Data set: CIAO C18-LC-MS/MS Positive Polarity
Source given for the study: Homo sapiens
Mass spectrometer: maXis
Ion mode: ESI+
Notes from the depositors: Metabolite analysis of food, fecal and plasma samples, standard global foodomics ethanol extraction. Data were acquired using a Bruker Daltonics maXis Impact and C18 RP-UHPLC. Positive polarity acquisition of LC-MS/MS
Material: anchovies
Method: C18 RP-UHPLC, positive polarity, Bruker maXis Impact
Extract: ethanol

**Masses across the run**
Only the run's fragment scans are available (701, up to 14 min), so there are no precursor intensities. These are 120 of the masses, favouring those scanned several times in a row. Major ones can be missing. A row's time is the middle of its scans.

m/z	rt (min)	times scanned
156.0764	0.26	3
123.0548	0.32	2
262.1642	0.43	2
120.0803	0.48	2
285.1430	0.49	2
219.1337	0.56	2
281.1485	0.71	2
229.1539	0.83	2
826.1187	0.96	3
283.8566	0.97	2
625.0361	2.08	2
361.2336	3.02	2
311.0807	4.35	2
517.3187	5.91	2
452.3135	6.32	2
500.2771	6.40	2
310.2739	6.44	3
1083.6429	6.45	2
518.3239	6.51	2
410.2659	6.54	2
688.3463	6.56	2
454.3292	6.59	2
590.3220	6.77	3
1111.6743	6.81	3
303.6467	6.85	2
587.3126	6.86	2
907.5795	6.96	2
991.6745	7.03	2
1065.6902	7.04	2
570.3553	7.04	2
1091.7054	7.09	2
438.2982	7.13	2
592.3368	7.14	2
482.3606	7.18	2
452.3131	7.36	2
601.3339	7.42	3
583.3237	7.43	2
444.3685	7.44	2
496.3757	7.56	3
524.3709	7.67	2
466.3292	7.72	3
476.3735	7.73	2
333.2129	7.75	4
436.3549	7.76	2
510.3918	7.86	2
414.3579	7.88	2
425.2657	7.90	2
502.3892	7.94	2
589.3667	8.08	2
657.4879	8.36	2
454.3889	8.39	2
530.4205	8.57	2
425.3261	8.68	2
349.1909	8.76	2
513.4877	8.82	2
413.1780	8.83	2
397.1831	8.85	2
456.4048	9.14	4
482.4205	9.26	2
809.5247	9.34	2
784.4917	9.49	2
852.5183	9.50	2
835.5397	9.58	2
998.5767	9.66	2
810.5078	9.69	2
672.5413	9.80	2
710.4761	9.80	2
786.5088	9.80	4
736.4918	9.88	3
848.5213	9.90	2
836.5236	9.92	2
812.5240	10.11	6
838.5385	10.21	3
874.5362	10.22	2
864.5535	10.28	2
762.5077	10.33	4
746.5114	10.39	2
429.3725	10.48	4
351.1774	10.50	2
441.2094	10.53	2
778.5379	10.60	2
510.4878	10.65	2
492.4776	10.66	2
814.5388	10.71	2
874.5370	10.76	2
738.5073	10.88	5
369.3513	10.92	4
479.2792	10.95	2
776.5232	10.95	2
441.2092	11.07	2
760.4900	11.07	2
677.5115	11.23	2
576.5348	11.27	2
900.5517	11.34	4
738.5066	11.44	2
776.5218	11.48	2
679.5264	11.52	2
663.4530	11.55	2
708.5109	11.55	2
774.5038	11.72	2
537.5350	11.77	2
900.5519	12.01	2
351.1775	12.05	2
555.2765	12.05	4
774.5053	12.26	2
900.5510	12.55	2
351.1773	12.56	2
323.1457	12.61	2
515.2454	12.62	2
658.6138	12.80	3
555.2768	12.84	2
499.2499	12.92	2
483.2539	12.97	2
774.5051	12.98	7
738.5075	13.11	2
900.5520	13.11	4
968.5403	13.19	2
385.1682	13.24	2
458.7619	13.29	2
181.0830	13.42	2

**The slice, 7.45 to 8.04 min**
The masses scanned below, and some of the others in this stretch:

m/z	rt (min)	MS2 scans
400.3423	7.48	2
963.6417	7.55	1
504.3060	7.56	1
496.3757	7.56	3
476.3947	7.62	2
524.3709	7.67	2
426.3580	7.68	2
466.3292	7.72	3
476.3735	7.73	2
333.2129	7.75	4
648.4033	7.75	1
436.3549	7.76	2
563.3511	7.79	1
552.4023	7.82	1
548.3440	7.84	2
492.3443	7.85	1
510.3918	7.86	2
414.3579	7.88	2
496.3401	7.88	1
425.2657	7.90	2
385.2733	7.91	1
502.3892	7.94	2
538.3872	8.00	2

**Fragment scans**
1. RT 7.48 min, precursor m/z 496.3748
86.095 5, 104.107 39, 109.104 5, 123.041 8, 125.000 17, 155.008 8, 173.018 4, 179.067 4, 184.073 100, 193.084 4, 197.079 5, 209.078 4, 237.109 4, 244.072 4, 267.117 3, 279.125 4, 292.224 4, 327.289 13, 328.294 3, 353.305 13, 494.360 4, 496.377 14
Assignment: Tentatively the lipid LPC O-17:0 (C25H54NO6P, [M+H]+). Estimated probability 0.56.
Peak formulas, by exact mass: 86.095 C5H12N+; 104.107 C5H14NO+; 125.000 C2H6O4P+; 327.289 C20H39O3+; 353.305 C22H41O3+; 496.377 C25H55NO6P+ precursor

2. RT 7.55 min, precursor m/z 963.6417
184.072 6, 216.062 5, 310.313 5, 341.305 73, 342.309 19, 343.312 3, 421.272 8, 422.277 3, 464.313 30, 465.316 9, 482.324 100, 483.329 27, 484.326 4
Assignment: The ion is C46H97N2O14P2+. Estimated probability 0.95. Likely class: Glycerophospholipids.
Peak formulas, by exact mass: 216.062 C5H15NO6P+; 341.305 C21H41O3+

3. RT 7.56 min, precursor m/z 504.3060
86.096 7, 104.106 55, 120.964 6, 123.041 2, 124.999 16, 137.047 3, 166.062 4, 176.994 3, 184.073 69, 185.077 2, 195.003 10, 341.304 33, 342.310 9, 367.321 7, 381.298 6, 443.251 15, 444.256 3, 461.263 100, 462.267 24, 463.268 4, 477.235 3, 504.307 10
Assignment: Likely the lipid LPE 18:0 (C23H48NO7P, [M+Na]+). Estimated probability 0.82.
Peak formulas, by exact mass: 86.096 C5H12N+; 104.106 C5H14NO+; 195.003 C3H9NaO6P+; 341.304 C21H41O3+; 381.298 C21H42NaO4+; 443.251 C21H41NaO6P+ loss of C2H7NO; 461.263 C21H43NaO7P+ loss of C2H5N; 504.307 C23H48NNaO7P+ precursor

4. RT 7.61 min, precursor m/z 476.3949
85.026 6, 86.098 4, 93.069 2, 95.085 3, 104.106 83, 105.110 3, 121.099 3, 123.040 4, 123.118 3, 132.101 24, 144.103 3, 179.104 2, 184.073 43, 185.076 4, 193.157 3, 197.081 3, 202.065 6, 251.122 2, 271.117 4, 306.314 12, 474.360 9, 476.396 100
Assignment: Low-mass fragments fit 132.101 C6H14NO2+, 104.106 C5H14NO+. No confident formula. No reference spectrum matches.

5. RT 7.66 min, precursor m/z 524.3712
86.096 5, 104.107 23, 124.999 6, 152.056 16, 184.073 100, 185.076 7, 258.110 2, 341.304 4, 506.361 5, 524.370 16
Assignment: Lipid: LPC 18:0 (C26H54NO7P, [M+H]+).
Peak formulas, by exact mass: 86.096 C5H12N+; 104.107 C5H14NO+; 124.999 C2H6O4P+; 341.304 C21H41O3+; 506.361 C26H53NO6P+ loss of H2O; 524.370 C26H55NO7P+ precursor

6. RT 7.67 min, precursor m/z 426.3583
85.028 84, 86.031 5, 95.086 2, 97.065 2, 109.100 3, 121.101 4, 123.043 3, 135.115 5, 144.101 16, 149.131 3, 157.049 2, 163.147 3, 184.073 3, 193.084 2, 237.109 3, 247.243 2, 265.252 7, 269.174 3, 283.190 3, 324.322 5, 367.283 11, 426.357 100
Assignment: Lipid: CAR 18:1 (C25H47NO4, [M+H]+). Double-bond position and branching are not determined.
Peak formulas, by exact mass: 85.028 C4H5O2+; 121.101 C9H13+; 144.101 C7H14NO2+; 265.252 C18H33O+; 283.190 C16H27O4+; 367.283 C22H39O4+ loss of C3H9N; 426.357 C25H48NO4+ precursor

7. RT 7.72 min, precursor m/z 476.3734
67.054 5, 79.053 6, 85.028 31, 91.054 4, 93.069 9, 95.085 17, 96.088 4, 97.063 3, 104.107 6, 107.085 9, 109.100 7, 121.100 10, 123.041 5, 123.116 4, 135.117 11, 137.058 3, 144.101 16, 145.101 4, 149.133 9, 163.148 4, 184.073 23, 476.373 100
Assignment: Lipid: CAR 22:4 (C29H49NO4, [M+H]+). Double-bond position and branching are not determined.
Peak formulas, by exact mass: 67.054 C5H7+; 85.028 C4H5O2+; 91.054 C7H7+; 93.069 C7H9+; 95.085 C7H11+; 104.107 C5H14NO+; 107.085 C8H11+; 109.100 C8H13+; 121.100 C9H13+; 123.116 C9H15+; 135.117 C10H15+; 137.058 C8H9O2+; 144.101 C7H14NO2+; 145.101 C11H13+; 149.133 C11H17+; 163.148 C12H19+; 476.373 C29H50NO4+ precursor

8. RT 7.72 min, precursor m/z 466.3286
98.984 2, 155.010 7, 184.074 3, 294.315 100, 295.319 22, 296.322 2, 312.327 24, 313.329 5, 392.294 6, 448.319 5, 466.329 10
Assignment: C23H49NO6P+; most likely C23H48NO6P as [M+H]+. No structure assigned. Estimated probability 0.98. Likely class: Glycerophospholipids.
Peak formulas, by exact mass: 155.010 C3H8O5P+; 294.315 C20H40N+; 448.319 C23H47NO5P+ loss of H2O; 466.329 C23H49NO6P+ precursor
Possible structures for C23H48NO6P [M+H]+ (probability): CCCCCCCCC=CCCCCCCCCNCCOP(=O)(O)OCC(O)CO (in silico): 9%; something else: 91%

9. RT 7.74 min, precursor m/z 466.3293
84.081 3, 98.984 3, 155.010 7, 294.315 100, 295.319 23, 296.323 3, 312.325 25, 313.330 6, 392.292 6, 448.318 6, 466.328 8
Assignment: C23H49NO6P+; most likely C23H48NO6P as [M+H]+. No structure assigned. Estimated probability 0.98. Likely class: Glycerophospholipids.
Peak formulas, by exact mass: 155.010 C3H8O5P+; 294.315 C20H40N+; 312.325 C20H42NO+; 392.292 C20H43NO4P+ loss of C3H6O2; 448.318 C23H47NO5P+ loss of H2O; 466.328 C23H49NO6P+ precursor
Possible structures for C23H48NO6P [M+H]+ (probability): CCCCCCCCC=CCCCCCCCCNCCOP(=O)(O)OCC(O)CO (in silico): 9%; something else: 91%

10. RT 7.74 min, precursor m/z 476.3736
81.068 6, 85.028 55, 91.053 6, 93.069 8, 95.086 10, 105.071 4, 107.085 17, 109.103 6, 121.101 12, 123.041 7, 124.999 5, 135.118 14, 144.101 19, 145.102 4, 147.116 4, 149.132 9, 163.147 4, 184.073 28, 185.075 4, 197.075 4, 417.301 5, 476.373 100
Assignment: acylcarnitine; CAR 22:4; C29H49NO4; [M+H]+. The chain is known only by its carbons and double bonds.
Peak formulas, by exact mass: 85.028 C4H5O2+; 91.053 C7H7+; 93.069 C7H9+; 95.086 C7H11+; 105.071 C8H9+; 107.085 C8H11+; 121.101 C9H13+; 144.101 C7H14NO2+; 145.102 C11H13+; 147.116 C11H15+; 149.132 C11H17+; 163.147 C12H19+

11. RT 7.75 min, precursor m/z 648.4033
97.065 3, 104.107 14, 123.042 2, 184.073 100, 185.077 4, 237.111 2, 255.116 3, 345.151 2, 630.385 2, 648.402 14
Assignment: Level 3: PC O-28:8 | C36H58NO7P | [M+H]+. Only the total of carbons and double bonds is known.
Peak formulas, by exact mass: 104.107 C5H14NO+; 648.402 C36H59NO7P+ precursor

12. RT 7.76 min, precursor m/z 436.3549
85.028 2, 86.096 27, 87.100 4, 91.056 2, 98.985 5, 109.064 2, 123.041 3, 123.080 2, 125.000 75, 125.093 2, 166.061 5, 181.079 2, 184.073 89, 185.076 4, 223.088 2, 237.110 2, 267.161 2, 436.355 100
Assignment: C23H51NO4P+; most likely C23H50NO4P as [M+H]+. No structure assigned. Estimated probability 0.92.
Peak formulas, by exact mass: 86.096 C5H12N+; 125.000 C2H6O4P+; 436.355 C23H51NO4P+ precursor
Possible structures for C23H50NO4P [M+H]+ (probability): 2-[hydroxy(octadecoxy)phosphoryl]oxyethyl-trimethylazanium, CCCCCCCCCCCCCCCCCCOP(=O)([O-])OCC[N+](C)(C)C: 46%; something else: 54%

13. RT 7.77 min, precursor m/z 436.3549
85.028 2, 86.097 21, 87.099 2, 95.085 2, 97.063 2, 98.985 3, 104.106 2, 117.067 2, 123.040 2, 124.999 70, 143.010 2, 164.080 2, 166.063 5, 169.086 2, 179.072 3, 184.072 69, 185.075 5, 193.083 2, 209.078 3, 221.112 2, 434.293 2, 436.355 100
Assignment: C23H51NO4P+; most likely C23H50NO4P as [M+H]+. No structure assigned. Estimated probability 0.92.
Peak formulas, by exact mass: 86.097 C5H12N+; 124.999 C2H6O4P+; 166.063 C5H13NO3P+; 436.355 C23H51NO4P+ precursor
Possible structures for C23H50NO4P [M+H]+ (probability): 2-[hydroxy(octadecoxy)phosphoryl]oxyethyl-trimethylazanium, CCCCCCCCCCCCCCCCCCOP(=O)([O-])OCC[N+](C)(C)C: 46%; something else: 54%

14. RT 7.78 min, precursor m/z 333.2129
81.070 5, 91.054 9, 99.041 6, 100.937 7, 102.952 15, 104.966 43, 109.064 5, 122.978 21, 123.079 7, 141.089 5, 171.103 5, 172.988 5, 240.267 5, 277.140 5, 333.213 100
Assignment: Low-mass fragments fit 109.064 C7H9O+, 91.054 C7H7+, 81.070 C6H9+. No confident formula. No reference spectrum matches.

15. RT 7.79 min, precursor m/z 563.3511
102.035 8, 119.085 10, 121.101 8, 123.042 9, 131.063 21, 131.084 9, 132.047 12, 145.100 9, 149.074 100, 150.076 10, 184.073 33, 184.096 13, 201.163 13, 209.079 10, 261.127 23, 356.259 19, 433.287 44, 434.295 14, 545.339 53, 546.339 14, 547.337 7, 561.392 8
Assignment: Mass differences fit H2O to 545.339. Low-mass fragments fit 121.101 C9H13+, 119.085 C9H11+. No confident formula. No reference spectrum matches.

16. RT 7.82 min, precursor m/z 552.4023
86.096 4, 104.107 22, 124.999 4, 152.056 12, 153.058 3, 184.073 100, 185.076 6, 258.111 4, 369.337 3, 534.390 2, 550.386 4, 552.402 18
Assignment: [M+H]+ of LPC 20:0, C28H58NO7P (rule-based lipid annotation). The spectrum gives chain length, not branching or attachment site.
Peak formulas, by exact mass: 86.096 C5H12N+; 104.107 C5H14NO+; 124.999 C2H6O4P+; 552.402 C28H59NO7P+ precursor

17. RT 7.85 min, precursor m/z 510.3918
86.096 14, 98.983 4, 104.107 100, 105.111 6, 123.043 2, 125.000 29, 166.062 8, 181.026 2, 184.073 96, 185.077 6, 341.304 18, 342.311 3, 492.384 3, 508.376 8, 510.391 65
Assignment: C26H56NO6P, seen as [M+H]+: LPC O-18:0. The spectrum gives chain length, not branching or attachment site. (ether lysophosphatidylcholine).
Peak formulas, by exact mass: 86.096 C5H12N+; 98.983 H4O4P+; 104.107 C5H14NO+; 125.000 C2H6O4P+; 166.062 C5H13NO3P+; 510.391 C26H57NO6P+ precursor

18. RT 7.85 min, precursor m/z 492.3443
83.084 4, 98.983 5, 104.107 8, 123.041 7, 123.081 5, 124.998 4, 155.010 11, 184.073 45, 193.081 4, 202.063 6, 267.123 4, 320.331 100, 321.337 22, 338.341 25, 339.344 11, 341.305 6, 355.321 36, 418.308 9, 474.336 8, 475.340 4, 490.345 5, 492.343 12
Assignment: C25H51NO6P+; most likely C25H50NO6P as [M+H]+. No structure assigned. Estimated probability 0.82. Likely class: Glycerophospholipids.
Peak formulas, by exact mass: 98.983 H4O4P+; 104.107 C5H14NO+; 123.081 C8H11O+; 155.010 C3H8O5P+; 202.063 C8H13NO3P+; 320.331 C22H42N+; 338.341 C22H44NO+; 341.305 C21H41O3+; 355.321 C22H43O3+; 418.308 C22H45NO4P+ loss of C3H6O2; 492.343 C25H51NO6P+ precursor

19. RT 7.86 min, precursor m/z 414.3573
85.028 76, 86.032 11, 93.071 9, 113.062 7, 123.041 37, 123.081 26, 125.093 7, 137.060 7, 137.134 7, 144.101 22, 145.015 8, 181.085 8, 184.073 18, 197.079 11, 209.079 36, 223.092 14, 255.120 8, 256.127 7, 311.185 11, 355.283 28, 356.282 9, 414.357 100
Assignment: CAR 17:0, C24H47NO4, [M+H]+; acylcarnitine by its class-specific fragments.
Peak formulas, by exact mass: 85.028 C4H5O2+; 123.081 C8H11O+; 137.060 C8H9O2+; 144.101 C7H14NO2+; 181.085 C10H13O3+; 355.283 C21H39O4+ loss of C3H9N; 414.357 C24H48NO4+ precursor

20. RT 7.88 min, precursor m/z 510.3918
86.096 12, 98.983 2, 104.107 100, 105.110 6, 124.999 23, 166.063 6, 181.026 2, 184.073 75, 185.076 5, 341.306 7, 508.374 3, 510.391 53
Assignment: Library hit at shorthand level: LPC O-18:0 | C26H56NO6P | [M+H]+. Branching and the place of the chain on the backbone are not determined. Compound class: ether lysophosphatidylcholine.
Peak formulas, by exact mass: 86.096 C5H12N+; 98.983 H4O4P+; 104.107 C5H14NO+; 124.999 C2H6O4P+; 166.063 C5H13NO3P+; 510.391 C26H57NO6P+ precursor

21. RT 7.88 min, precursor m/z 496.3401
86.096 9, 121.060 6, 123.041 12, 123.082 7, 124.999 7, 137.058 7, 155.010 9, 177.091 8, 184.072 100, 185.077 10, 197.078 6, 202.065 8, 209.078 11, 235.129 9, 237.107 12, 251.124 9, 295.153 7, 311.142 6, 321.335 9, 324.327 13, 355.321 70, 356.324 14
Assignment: The ion is C24H51NO7P+.

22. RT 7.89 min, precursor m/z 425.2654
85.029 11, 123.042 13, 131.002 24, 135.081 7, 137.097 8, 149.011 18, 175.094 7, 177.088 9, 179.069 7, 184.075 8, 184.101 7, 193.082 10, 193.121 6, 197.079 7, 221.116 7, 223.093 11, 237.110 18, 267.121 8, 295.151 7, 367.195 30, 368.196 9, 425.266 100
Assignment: Low-mass fragments fit 85.029 C4H5O2+. No confident formula. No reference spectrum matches.

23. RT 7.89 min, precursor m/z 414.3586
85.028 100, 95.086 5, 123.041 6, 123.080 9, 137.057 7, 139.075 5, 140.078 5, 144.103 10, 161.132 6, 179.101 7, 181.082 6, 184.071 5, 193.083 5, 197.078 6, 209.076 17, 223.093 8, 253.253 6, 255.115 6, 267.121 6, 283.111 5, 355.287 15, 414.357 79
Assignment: Tentative composition C24H48NO4+. A better scan would help confirm this. Estimated probability 0.87.
Peak formulas, by exact mass: 85.028 C4H5O2+; 95.086 C7H11+; 123.080 C8H11O+; 139.075 C8H11O2+; 161.132 C12H17+; 414.357 C24H48NO4+ precursor

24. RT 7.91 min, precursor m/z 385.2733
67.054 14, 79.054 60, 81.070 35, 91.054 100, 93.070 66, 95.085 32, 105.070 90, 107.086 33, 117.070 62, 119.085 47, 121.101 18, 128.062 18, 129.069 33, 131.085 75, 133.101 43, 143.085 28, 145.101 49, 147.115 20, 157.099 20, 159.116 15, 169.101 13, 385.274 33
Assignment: The ion is C25H37O3+. Estimated probability 1.00.
Peak formulas, by exact mass: 67.054 C5H7+; 79.054 C6H7+; 81.070 C6H9+; 91.054 C7H7+; 93.070 C7H9+; 95.085 C7H11+; 105.070 C8H9+; 107.086 C8H11+; 117.070 C9H9+; 119.085 C9H11+; 121.101 C9H13+; 128.062 C10H8+•; 129.069 C10H9+; 131.085 C10H11+; 133.101 C10H13+; 143.085 C11H11+; 145.101 C11H13+; 147.115 C11H15+; 159.116 C12H15+; 169.101 C13H13+; 385.274 C25H37O3+ precursor

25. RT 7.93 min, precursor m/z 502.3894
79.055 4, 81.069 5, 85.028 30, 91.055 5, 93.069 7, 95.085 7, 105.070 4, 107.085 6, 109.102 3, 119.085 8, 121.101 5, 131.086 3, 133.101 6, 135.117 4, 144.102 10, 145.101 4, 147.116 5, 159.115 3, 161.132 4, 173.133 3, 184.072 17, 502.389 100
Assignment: Lipid: CAR 24:5 (C31H51NO4, [M+H]+). The chain is known only by its carbons and double bonds.
Peak formulas, by exact mass: 79.055 C6H7+; 81.069 C6H9+; 85.028 C4H5O2+; 93.069 C7H9+; 95.085 C7H11+; 105.070 C8H9+; 107.085 C8H11+; 109.102 C8H13+; 119.085 C9H11+; 121.101 C9H13+; 131.086 C10H11+; 133.101 C10H13+; 135.117 C10H15+; 144.102 C7H14NO2+; 145.101 C11H13+; 147.116 C11H15+; 161.132 C12H17+; 502.389 C31H52NO4+ precursor

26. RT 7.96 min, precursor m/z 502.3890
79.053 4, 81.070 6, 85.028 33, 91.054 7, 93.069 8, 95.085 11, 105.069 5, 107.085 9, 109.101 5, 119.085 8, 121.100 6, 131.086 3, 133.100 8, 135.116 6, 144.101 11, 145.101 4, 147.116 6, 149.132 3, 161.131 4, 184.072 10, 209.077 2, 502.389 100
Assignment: The ion is C31H52NO4+. Estimated probability 0.97.
Peak formulas, by exact mass: 79.053 C6H7+; 81.070 C6H9+; 85.028 C4H5O2+; 91.054 C7H7+; 93.069 C7H9+; 95.085 C7H11+; 105.069 C8H9+; 107.085 C8H11+; 109.101 C8H13+; 119.085 C9H11+; 121.100 C9H13+; 131.086 C10H11+; 135.116 C10H15+; 144.101 C7H14NO2+; 145.101 C11H13+; 147.116 C11H15+; 149.132 C11H17+; 161.131 C12H17+; 502.389 C31H52NO4+ precursor

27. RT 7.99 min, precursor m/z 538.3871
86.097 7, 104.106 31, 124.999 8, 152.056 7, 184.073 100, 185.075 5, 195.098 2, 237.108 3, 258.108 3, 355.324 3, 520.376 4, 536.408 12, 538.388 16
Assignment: Level 3: LPC 19:0 | C27H56NO7P | [M+H]+. Branching and the place of the chain on the backbone are not determined.
Peak formulas, by exact mass: 104.106 C5H14NO+; 124.999 C2H6O4P+; 538.388 C27H57NO7P+ precursor

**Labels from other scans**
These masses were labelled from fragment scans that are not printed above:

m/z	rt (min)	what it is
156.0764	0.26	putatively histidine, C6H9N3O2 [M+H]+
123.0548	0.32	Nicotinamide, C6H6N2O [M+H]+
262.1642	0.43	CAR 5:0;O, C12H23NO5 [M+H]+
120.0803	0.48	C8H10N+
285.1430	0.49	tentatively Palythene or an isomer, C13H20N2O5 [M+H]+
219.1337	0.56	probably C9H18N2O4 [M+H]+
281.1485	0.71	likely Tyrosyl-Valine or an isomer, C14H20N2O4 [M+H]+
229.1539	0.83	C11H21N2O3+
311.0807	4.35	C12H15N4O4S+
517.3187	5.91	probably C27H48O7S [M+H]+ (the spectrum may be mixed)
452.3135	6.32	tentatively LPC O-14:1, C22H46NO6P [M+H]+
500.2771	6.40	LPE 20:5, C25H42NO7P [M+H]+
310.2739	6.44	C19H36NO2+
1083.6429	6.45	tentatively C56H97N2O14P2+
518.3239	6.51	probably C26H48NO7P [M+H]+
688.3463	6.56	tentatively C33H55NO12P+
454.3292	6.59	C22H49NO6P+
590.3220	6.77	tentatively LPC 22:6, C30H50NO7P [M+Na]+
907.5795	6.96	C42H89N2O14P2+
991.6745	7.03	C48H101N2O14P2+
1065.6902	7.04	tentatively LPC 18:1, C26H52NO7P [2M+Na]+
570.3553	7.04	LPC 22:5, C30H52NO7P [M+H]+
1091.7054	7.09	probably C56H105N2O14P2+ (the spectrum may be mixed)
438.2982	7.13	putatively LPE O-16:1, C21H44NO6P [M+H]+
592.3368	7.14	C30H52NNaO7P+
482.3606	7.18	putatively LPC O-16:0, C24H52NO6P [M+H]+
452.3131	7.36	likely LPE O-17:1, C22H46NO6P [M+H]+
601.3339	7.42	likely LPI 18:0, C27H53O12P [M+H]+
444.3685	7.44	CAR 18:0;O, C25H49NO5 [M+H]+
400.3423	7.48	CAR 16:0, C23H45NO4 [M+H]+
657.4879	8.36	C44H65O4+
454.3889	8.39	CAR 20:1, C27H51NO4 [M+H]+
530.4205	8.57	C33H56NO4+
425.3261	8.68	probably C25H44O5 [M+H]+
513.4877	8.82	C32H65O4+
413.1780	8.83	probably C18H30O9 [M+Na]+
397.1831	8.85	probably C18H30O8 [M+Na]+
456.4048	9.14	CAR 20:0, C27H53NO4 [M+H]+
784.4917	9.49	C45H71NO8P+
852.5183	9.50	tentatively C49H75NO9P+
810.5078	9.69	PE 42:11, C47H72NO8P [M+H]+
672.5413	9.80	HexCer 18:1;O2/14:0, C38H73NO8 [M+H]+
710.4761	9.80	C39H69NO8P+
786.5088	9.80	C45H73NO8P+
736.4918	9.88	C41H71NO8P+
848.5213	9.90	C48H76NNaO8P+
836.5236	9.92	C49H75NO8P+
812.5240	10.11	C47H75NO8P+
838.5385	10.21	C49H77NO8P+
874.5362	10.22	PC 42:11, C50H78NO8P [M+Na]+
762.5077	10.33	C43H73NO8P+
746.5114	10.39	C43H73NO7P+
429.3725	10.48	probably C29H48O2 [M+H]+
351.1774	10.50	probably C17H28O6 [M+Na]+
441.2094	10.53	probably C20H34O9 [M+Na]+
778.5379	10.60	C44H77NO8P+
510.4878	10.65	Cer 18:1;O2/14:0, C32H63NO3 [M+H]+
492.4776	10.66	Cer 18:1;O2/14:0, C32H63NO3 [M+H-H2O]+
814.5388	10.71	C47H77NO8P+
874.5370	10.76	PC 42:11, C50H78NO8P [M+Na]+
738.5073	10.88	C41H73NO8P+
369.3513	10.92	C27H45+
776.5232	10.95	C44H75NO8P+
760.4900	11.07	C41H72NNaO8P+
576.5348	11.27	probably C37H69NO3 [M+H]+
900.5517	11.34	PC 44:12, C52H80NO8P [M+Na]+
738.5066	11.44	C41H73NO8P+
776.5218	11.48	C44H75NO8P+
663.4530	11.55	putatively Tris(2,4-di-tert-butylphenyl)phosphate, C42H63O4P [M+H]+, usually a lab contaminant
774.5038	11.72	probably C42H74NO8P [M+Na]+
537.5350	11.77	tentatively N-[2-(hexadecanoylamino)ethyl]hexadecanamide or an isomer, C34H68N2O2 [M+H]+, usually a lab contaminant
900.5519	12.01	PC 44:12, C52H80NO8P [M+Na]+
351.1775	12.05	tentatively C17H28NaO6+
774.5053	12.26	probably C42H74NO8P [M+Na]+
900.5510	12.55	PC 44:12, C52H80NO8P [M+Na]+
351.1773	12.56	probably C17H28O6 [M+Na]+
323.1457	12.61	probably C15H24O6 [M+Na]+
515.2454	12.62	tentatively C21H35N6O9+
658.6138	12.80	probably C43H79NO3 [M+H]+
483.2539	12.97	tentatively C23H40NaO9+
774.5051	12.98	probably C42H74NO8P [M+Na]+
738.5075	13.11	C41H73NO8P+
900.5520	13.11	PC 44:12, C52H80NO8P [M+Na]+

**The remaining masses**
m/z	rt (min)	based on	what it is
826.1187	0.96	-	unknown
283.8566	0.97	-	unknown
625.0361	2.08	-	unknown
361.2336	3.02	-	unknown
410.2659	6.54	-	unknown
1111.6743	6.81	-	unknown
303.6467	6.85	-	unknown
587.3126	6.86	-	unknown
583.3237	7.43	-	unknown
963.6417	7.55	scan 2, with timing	probably [2M+H]+ of the molecule that gives 504.3060 (likely LPE 18:0)
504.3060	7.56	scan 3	likely LPE 18:0, C23H48NO7P [M+Na]+
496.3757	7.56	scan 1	tentatively LPC O-17:0, C25H54NO6P [M+H]+
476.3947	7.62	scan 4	unknown
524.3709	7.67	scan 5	LPC 18:0, C26H54NO7P [M+H]+
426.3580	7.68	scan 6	CAR 18:1, C25H47NO4 [M+H]+
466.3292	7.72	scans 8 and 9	probably C23H48NO6P [M+H]+
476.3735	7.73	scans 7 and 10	CAR 22:4, C29H49NO4 [M+H]+
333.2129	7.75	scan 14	unknown
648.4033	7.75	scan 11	PC O-28:8, C36H58NO7P [M+H]+
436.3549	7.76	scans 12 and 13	probably C23H50NO4P [M+H]+
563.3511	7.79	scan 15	unknown
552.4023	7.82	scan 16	LPC 20:0, C28H58NO7P [M+H]+
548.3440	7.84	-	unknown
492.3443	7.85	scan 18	probably C25H50NO6P [M+H]+
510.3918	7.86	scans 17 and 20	putatively LPC O-18:0, C26H56NO6P [M+H]+
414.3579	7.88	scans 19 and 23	CAR 17:0, C24H47NO4 [M+H]+
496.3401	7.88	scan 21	probably C24H51NO7P+
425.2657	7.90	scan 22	unknown
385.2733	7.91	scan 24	C25H37O3+
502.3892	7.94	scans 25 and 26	CAR 24:5, C31H51NO4 [M+H]+
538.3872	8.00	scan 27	LPC 19:0, C27H56NO7P [M+H]+
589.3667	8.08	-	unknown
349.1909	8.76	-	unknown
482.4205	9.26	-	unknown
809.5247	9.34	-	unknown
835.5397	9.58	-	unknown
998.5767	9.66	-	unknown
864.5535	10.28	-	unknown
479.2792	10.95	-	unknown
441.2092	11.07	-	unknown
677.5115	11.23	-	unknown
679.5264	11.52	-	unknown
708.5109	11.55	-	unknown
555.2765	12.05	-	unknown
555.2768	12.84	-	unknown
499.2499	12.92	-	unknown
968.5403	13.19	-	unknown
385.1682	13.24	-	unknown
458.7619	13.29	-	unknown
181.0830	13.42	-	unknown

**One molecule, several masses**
- At 7.56 min, 2 masses probably come from one molecule, likely LPE 18:0 (C23H48NO7P): 504.3060 [M+Na]+ and 963.6417 [2M+H]+.